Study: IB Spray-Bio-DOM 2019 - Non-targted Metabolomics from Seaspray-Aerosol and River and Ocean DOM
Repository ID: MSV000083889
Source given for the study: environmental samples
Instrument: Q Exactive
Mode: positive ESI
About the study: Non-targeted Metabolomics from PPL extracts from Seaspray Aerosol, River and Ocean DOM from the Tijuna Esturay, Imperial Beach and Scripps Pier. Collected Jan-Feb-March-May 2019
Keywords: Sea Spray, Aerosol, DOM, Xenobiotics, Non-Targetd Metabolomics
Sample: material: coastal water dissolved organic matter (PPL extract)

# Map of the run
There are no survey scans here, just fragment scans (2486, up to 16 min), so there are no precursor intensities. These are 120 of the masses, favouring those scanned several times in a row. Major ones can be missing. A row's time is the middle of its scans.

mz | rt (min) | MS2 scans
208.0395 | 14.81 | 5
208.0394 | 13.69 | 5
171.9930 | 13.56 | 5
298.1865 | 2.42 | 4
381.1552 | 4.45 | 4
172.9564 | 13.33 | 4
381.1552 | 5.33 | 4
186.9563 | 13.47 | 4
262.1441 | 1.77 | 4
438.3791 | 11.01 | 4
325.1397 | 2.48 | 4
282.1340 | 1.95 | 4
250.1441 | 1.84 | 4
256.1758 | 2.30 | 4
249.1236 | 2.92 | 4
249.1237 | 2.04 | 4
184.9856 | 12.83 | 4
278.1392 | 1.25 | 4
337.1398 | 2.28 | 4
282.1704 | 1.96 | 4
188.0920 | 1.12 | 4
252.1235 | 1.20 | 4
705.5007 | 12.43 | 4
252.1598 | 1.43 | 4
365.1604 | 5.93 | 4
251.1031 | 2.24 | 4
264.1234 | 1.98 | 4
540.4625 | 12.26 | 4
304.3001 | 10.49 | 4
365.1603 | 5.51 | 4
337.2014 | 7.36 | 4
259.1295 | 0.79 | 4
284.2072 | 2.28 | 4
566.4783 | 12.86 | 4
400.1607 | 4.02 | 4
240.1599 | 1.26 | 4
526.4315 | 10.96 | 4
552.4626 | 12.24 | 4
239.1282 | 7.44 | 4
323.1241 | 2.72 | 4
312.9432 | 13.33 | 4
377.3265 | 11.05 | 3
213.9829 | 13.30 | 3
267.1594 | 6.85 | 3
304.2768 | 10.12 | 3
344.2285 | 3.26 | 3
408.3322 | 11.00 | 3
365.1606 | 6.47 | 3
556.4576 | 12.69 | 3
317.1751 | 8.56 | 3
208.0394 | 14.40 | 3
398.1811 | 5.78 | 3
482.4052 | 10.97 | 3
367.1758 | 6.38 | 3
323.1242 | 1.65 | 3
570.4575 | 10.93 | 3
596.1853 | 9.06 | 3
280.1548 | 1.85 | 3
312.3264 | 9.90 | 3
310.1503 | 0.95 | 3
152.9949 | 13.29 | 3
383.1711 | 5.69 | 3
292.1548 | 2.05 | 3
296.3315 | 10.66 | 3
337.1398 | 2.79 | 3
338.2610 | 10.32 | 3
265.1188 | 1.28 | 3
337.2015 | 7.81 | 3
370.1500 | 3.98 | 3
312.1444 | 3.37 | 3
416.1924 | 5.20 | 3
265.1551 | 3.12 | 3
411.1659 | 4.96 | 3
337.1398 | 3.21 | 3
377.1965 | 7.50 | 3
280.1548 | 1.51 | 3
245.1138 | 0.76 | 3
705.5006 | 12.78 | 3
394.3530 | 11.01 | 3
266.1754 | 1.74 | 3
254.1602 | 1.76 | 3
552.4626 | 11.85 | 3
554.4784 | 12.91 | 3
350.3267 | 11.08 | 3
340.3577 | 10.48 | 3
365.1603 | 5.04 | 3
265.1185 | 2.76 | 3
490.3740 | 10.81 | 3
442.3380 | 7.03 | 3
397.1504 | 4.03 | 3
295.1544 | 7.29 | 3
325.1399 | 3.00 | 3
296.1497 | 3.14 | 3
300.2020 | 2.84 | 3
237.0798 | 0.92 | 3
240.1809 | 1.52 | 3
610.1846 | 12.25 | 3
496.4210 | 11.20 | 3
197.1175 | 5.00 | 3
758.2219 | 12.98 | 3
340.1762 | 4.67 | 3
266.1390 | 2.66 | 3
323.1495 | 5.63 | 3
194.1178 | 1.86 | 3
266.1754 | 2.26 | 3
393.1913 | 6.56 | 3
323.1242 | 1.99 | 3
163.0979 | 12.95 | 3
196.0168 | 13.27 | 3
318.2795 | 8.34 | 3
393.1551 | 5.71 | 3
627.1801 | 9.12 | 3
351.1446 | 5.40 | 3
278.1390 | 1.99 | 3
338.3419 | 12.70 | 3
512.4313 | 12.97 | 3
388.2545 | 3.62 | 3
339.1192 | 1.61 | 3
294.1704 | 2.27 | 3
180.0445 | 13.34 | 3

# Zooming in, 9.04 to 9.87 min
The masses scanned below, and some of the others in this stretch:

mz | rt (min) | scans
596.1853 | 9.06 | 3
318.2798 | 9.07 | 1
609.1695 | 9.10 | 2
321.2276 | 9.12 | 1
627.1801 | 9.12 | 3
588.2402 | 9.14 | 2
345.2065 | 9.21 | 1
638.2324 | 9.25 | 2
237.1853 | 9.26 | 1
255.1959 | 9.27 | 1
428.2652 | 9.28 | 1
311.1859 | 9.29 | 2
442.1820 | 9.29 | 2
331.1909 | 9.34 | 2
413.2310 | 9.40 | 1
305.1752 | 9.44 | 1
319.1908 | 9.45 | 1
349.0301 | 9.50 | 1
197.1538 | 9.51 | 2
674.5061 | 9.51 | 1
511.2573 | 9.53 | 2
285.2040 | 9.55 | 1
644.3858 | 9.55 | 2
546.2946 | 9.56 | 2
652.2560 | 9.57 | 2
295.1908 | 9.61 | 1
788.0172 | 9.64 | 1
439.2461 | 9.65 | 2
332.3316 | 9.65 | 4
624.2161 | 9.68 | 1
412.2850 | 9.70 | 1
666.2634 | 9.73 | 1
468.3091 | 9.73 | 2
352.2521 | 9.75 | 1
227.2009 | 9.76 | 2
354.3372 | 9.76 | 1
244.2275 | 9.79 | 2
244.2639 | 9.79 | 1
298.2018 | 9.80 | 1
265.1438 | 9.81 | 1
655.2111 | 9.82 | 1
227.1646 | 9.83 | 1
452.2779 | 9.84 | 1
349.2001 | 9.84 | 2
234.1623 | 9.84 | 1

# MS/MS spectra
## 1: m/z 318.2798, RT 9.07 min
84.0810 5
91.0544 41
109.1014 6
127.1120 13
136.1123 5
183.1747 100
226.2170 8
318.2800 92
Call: Composition C21H36NO+; not identified further. (p = 1.00). Class: Benzene and substituted derivatives.
Peak formulas, by exact mass: 318.2800: C21H36NO+ (precursor); 226.2170: C14H28NO+ loss of C7H8; 183.1747: C12H23O+; 136.1123: C9H14N+; 127.1120: C8H15O+; 109.1014: C8H13+; 91.0544: C7H7+; 84.0810: C5H10N+

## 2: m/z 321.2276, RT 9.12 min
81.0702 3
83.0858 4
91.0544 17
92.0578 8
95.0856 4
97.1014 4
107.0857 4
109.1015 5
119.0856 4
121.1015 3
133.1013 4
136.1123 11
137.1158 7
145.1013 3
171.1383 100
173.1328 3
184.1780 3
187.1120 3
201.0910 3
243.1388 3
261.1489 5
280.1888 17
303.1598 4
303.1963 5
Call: C16H33O6+; most likely C16H32O6 as [M+H]+. No structure assigned. A better scan would help confirm this. (p = 0.93).
Structure candidates for C16H32O6 [M+H]+, most likely first: 2-[2-[2-(2-hydroxyethoxy)ethoxy]ethoxy]ethyl octanoate, CCCCCCCC(=O)OCCOCCOCCOCCO (0.15); none of these (0.85)
Peak formulas, by exact mass: 171.1383: C10H19O2+; 109.1015: C8H13+; 91.0544: C7H7+; 83.0858: C6H11+

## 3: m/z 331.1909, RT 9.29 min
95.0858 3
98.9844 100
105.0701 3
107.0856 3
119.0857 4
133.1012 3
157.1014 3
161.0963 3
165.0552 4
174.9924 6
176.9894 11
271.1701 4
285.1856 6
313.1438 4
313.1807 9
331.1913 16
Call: Composition C20H27O4+; not identified further. Some main peaks are unassigned, so the spectrum may be mixed.

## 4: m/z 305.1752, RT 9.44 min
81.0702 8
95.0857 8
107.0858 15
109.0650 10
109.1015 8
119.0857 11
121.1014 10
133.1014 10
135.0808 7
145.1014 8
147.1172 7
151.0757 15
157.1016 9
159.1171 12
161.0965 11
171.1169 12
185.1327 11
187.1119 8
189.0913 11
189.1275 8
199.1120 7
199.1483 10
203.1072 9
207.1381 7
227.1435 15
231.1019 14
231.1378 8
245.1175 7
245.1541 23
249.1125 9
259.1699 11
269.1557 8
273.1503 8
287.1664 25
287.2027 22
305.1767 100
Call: Composition C18H25O4+; not identified further. (p = 1.00).
Peak formulas, by exact mass: 305.1767: C18H25O4+ (precursor); 259.1699: C17H23O2+ loss of CH2O2; 249.1125: C14H17O4+ loss of C4H8; 245.1541: C16H21O2+ loss of C2H4O2; 245.1175: C15H17O3+ loss of C3H8O; 231.1378: C15H19O2+ loss of C3H6O2; 231.1019: C14H15O3+ loss of C4H10O; 227.1435: C16H19O+ loss of C2H6O3; 207.1381: C13H19O2+ loss of C5H6O2; 203.1072: C13H15O2+; 199.1483: C15H19+; 199.1120: C14H15O+; 189.1275: C13H17O+; 189.0913: C12H13O2+; 187.1119: C13H15O+; 185.1327: C14H17+; 171.1169: C13H15+; 161.0965: C11H13O+; 159.1171: C12H15+; 157.1016: C12H13+; 151.0757: C9H11O2+; 147.1172: C11H15+; 145.1014: C11H13+; 135.0808: C9H11O+; 133.1014: C10H13+; 121.1014: C9H13+; 119.0857: C9H11+; 109.1015: C8H13+; 109.0650: C7H9O+; 107.0858: C8H11+; 95.0857: C7H11+; 81.0702: C6H9+

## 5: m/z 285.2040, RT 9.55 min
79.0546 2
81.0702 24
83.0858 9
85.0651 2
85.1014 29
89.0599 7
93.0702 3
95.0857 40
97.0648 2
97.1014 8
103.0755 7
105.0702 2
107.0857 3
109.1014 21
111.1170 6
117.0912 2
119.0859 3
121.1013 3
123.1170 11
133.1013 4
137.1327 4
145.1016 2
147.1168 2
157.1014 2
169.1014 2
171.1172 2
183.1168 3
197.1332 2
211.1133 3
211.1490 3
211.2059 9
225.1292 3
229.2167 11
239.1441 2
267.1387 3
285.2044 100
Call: Tentatively 2-[2-(2-octoxyethoxy)ethoxy]ethanol, CCCCCCCCOCCOCCOCCO (C14H30O4, [M+Na]+). (p = 0.65). Class: Organooxygen compounds. Another ion of the same compound would help confirm this.
Peak formulas, by exact mass: 285.2044: C14H30NaO4+ (precursor); 211.2059: C14H27O+; 147.1168: C11H15+; 137.1327: C10H17+; 133.1013: C10H13+; 123.1170: C9H15+; 121.1013: C9H13+; 119.0859: C9H11+; 117.0912: C6H13O2+; 111.1170: C8H15+; 109.1014: C8H13+; 107.0857: C8H11+; 105.0702: C8H9+; 103.0755: C5H11O2+; 97.1014: C7H13+; 97.0648: C6H9O+; 95.0857: C7H11+; 93.0702: C7H9+; 85.1014: C6H13+; 85.0651: C5H9O+; 83.0858: C6H11+; 81.0702: C6H9+; 79.0546: C6H7+

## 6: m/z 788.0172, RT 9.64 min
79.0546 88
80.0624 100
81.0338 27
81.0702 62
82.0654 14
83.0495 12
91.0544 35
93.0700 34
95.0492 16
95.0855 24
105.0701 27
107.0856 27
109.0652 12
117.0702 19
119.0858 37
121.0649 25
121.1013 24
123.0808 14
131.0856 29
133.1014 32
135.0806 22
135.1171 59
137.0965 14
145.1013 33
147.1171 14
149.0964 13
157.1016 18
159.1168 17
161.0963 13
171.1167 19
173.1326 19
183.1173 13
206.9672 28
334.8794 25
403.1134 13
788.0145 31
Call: Fragments with one fitting formula: 173.1326 C13H17+, 171.1167 C13H15+, 159.1168 C12H15+, 157.1016 C12H13+, 149.0964 C10H13O+, 147.1171 C11H15+, 145.1013 C11H13+, 137.0965 C9H13O+, 135.1171 C10H15+, 135.0806 C9H11O+, 133.1014 C10H13+, 131.0856 C10H11+, 123.0808 C8H11O+, 121.1013 C9H13+, 121.0649 C8H9O+, 119.0858 C9H11+, 117.0702 C9H9+, 109.0652 C7H9O+, 107.0856 C8H11+, 105.0701 C8H9+, 95.0855 C7H11+, 95.0492 C6H7O+, 93.0700 C7H9+, 91.0544 C7H7+, 83.0495 C5H7O+, 82.0654 C5H8N+, 81.0702 C6H9+, 81.0338 C5H5O+, 79.0546 C6H7+. Commonly read as 91.0544 (benzyl or tropylium), though other structures fit. No formula scored well. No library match.

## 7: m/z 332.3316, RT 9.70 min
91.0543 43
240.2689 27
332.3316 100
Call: [M]+ of C23H42N: Benzyl-dimethyl-tetradecylammonium, CCCCCCCCCCCCCC[N+](C)(C)Cc1ccccc1, or an isomer much like it. (p = 0.97). Class: Benzene and substituted derivatives.
Peak formulas, by exact mass: 332.3316: C23H42N+ (precursor); 240.2689: C16H34N+ loss of C7H8; 91.0543: C7H7+

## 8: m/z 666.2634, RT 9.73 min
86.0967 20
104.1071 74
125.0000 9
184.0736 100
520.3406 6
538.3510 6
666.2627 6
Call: Fragments with one fitting formula: 104.1071 C5H14NO+, 86.0967 C5H12N+. Commonly read as 104.1071 (choline), though other structures fit. No formula scored well. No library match.

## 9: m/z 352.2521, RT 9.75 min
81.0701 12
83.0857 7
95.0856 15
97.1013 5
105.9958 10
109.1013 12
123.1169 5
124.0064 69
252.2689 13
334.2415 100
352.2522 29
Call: C17H38NO4S+; most likely C17H37NO4S as [M+H]+. No structure assigned. (p = 0.99).
Peak formulas, by exact mass: 352.2522: C17H38NO4S+ (precursor); 334.2415: C17H36NO3S+ loss of H2O; 252.2689: C17H34N+; 124.0064: C2H6NO3S+; 123.1169: C9H15+; 109.1013: C8H13+; 105.9958: C2H4NO2S+; 97.1013: C7H13+; 95.0856: C7H11+; 83.0857: C6H11+; 81.0701: C6H9+

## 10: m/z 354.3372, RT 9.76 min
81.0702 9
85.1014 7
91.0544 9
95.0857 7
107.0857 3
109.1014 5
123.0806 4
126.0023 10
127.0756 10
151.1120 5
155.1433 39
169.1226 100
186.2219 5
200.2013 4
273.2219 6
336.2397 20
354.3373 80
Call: Composition C22H44NO2+; not identified further. (p = 0.99).
Peak formulas, by exact mass: 354.3373: C22H44NO2+ (precursor); 186.2219: C12H28N+; 169.1226: C10H17O2+; 155.1433: C10H19O+; 151.1120: C10H15O+; 127.0756: C7H11O2+; 109.1014: C8H13+; 95.0857: C7H11+; 91.0544: C7H7+; 85.1014: C6H13+; 81.0702: C6H9+

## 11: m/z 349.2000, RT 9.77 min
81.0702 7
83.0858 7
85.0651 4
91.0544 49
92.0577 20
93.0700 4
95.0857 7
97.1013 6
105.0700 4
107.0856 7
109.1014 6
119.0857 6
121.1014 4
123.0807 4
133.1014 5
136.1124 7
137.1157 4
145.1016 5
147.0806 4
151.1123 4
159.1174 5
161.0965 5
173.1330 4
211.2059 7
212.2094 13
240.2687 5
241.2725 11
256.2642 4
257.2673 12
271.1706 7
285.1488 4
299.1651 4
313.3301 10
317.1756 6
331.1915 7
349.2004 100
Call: Best ion formula, uncertain: C20H29O5+. (p = 0.74).
Peak formulas, by exact mass: 349.2004: C20H29O5+ (precursor); 331.1915: C20H27O4+ loss of H2O; 317.1756: C19H25O4+ loss of CH4O; 299.1651: C19H23O3+; 285.1488: C18H21O3+; 271.1706: C18H23O2+ loss of C2H6O3; 173.1330: C13H17+; 161.0965: C11H13O+; 159.1174: C12H15+; 151.1123: C10H15O+; 147.0806: C10H11O+; 145.1016: C11H13+; 133.1014: C10H13+; 123.0807: C8H11O+; 121.1014: C9H13+; 119.0857: C9H11+; 109.1014: C8H13+; 107.0856: C8H11+; 105.0700: C8H9+; 97.1013: C7H13+; 95.0857: C7H11+; 93.0700: C7H9+; 91.0544: C7H7+; 85.0651: C5H9O+; 83.0858: C6H11+; 81.0702: C6H9+

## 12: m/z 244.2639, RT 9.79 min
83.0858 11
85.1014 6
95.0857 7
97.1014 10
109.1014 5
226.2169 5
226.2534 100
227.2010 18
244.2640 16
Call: C15H34NO+; most likely C15H33NO as [M+H]+. No structure assigned. (p = 0.86).
Peak formulas, by exact mass: 244.2640: C15H34NO+ (precursor); 226.2534: C15H32N+ loss of H2O; 109.1014: C8H13+; 97.1014: C7H13+; 95.0857: C7H11+; 85.1014: C6H13+; 83.0858: C6H11+

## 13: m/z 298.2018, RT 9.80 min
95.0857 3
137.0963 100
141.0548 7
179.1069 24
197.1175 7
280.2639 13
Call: C16H28NO4+; most likely C16H24O4 as [M+NH4]+. No structure assigned. (p = 0.95).
Peak formulas, by exact mass: 197.1175: C11H17O3+; 179.1069: C11H15O2+; 141.0548: C7H9O3+; 137.0963: C9H13O+

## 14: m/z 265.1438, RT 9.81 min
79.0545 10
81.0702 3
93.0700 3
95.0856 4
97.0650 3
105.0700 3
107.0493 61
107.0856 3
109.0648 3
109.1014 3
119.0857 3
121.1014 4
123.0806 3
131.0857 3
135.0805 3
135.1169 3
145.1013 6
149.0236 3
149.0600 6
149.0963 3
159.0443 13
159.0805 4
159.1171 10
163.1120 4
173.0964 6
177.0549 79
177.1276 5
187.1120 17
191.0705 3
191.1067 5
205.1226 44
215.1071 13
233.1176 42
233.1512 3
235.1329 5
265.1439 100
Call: Composition C15H21O4+; not identified further. (p = 1.00).
Peak formulas, by exact mass: 265.1439: C15H21O4+ (precursor); 235.1329: C14H19O3+ loss of CH2O; 233.1176: C14H17O3+ loss of CH4O; 215.1071: C14H15O2+; 205.1226: C13H17O2+ loss of C2H4O2; 191.1067: C12H15O2+ loss of C3H6O2; 187.1120: C13H15O+ loss of C2H6O3; 177.1276: C12H17O+ loss of C3H4O3; 177.0549: C10H9O3+ loss of C5H12O; 173.0964: C12H13O+ loss of C3H8O3; 163.1120: C11H15O+; 159.1171: C12H15+; 159.0805: C11H11O+; 149.0963: C10H13O+; 149.0600: C9H9O2+; 145.1013: C11H13+; 135.1169: C10H15+; 121.1014: C9H13+; 119.0857: C9H11+; 107.0856: C8H11+; 107.0493: C7H7O+; 95.0856: C7H11+; 81.0702: C6H9+; 79.0545: C6H7+

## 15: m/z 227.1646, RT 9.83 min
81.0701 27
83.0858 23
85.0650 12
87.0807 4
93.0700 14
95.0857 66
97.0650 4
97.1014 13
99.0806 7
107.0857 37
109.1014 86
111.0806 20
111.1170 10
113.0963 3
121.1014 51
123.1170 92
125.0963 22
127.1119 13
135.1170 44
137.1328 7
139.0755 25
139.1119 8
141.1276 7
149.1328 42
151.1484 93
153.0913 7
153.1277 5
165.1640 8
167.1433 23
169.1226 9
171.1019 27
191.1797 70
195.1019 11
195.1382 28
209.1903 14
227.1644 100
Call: C13H23O3+; most likely C13H22O3 as [M+H]+. No structure assigned. (p = 0.82).
Peak formulas, by exact mass: 227.1644: C13H23O3+ (precursor); 195.1382: C12H19O2+ loss of CH4O; 171.1019: C9H15O3+ loss of C4H8; 169.1226: C10H17O2+ loss of C3H6O; 167.1433: C11H19O+ loss of C2H4O2; 165.1640: C12H21+ loss of CH2O3; 153.1277: C10H17O+ loss of C3H6O2; 153.0913: C9H13O2+ loss of C4H10O; 151.1484: C11H19+ loss of C2H4O3; 149.1328: C11H17+ loss of C2H6O3; 141.1276: C9H17O+ loss of C4H6O2; 139.1119: C9H15O+ loss of C4H8O2; 139.0755: C8H11O2+ loss of C5H12O; 137.1328: C10H17+ loss of C3H6O3; 135.1170: C10H15+ loss of C3H8O3; 127.1119: C8H15O+; 125.0963: C8H13O+; 123.1170: C9H15+; 121.1014: C9H13+; 111.1170: C8H15+; 111.0806: C7H11O+; 109.1014: C8H13+; 107.0857: C8H11+; 99.0806: C6H11O+; 97.1014: C7H13+; 95.0857: C7H11+; 93.0700: C7H9+; 87.0807: C5H11O+; 85.0650: C5H9O+; 83.0858: C6H11+; 81.0701: C6H9+

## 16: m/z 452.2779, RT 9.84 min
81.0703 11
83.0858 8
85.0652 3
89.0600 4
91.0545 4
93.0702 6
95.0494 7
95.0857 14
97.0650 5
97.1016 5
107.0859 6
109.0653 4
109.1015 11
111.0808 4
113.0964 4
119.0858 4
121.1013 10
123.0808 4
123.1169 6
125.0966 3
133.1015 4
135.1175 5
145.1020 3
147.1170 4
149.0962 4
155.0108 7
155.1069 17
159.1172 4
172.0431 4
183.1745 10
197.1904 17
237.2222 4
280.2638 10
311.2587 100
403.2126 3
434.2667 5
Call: Fragments are those of a lysophosphatidylethanolamine. Mass fits LPE 16:1, C21H42NO7P, as [M+H]+.
Peak formulas, by exact mass: 434.2667: C21H41NO6P+ loss of H2O; 311.2587: C19H35O3+; 280.2638: C18H34NO+; 197.1904: C13H25O+; 183.1745: C12H23O+; 155.1069: C9H15O2+; 155.0108: C3H8O5P+; 135.1175: C10H15+; 133.1015: C10H13+; 123.1169: C9H15+; 121.1013: C9H13+; 119.0858: C9H11+; 113.0964: C7H13O+; 109.1015: C8H13+; 109.0653: C7H9O+; 107.0859: C8H11+; 97.1016: C7H13+; 97.0650: C6H9O+; 95.0857: C7H11+; 95.0494: C6H7O+; 93.0702: C7H9+; 83.0858: C6H11+; 81.0703: C6H9+

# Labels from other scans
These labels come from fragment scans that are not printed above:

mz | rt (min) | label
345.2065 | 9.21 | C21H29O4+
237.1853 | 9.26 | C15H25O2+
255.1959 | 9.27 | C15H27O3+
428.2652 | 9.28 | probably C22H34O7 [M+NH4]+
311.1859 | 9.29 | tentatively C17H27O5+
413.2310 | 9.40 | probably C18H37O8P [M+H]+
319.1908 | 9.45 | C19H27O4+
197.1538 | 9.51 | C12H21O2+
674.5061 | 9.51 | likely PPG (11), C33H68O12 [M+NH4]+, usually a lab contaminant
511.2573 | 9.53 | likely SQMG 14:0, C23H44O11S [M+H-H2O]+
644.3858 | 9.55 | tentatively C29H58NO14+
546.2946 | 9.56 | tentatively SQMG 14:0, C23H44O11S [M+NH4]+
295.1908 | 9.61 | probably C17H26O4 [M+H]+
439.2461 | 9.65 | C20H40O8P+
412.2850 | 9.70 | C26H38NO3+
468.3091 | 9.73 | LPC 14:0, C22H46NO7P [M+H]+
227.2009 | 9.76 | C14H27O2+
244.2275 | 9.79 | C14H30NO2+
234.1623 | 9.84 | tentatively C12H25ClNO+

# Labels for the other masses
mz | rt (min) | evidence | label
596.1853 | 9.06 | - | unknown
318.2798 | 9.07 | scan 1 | C21H36NO+
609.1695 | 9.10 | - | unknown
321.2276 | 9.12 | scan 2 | probably C16H32O6 [M+H]+
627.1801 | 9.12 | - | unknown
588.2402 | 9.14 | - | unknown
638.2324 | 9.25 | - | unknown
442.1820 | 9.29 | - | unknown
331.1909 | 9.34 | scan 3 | probably C20H27O4+ (the spectrum may be mixed)
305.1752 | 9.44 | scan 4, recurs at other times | C18H25O4+ (perhaps background, or a peak's tail)
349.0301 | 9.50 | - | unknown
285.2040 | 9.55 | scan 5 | tentatively 2-[2-(2-octoxyethoxy)ethoxy]ethanol, C14H30O4 [M+Na]+, usually a lab contaminant
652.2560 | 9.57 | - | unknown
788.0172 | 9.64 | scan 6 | unknown
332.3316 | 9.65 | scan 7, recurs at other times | Benzyl-dimethyl-tetradecylammonium or an isomer, C23H42N [M]+, usually a lab contaminant (perhaps background, or a peak's tail)
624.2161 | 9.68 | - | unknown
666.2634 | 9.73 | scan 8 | unknown
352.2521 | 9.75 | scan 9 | probably C17H37NO4S [M+H]+
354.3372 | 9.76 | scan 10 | C22H44NO2+
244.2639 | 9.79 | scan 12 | probably C15H33NO [M+H]+
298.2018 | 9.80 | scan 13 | probably C16H24O4 [M+NH4]+
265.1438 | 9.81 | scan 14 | C15H21O4+
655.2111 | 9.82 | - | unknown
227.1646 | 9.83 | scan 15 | probably C13H22O3 [M+H]+
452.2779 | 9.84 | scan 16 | LPE 16:1, C21H42NO7P [M+H]+
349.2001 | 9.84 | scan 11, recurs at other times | tentatively C20H29O5+ (perhaps background, or a peak's tail)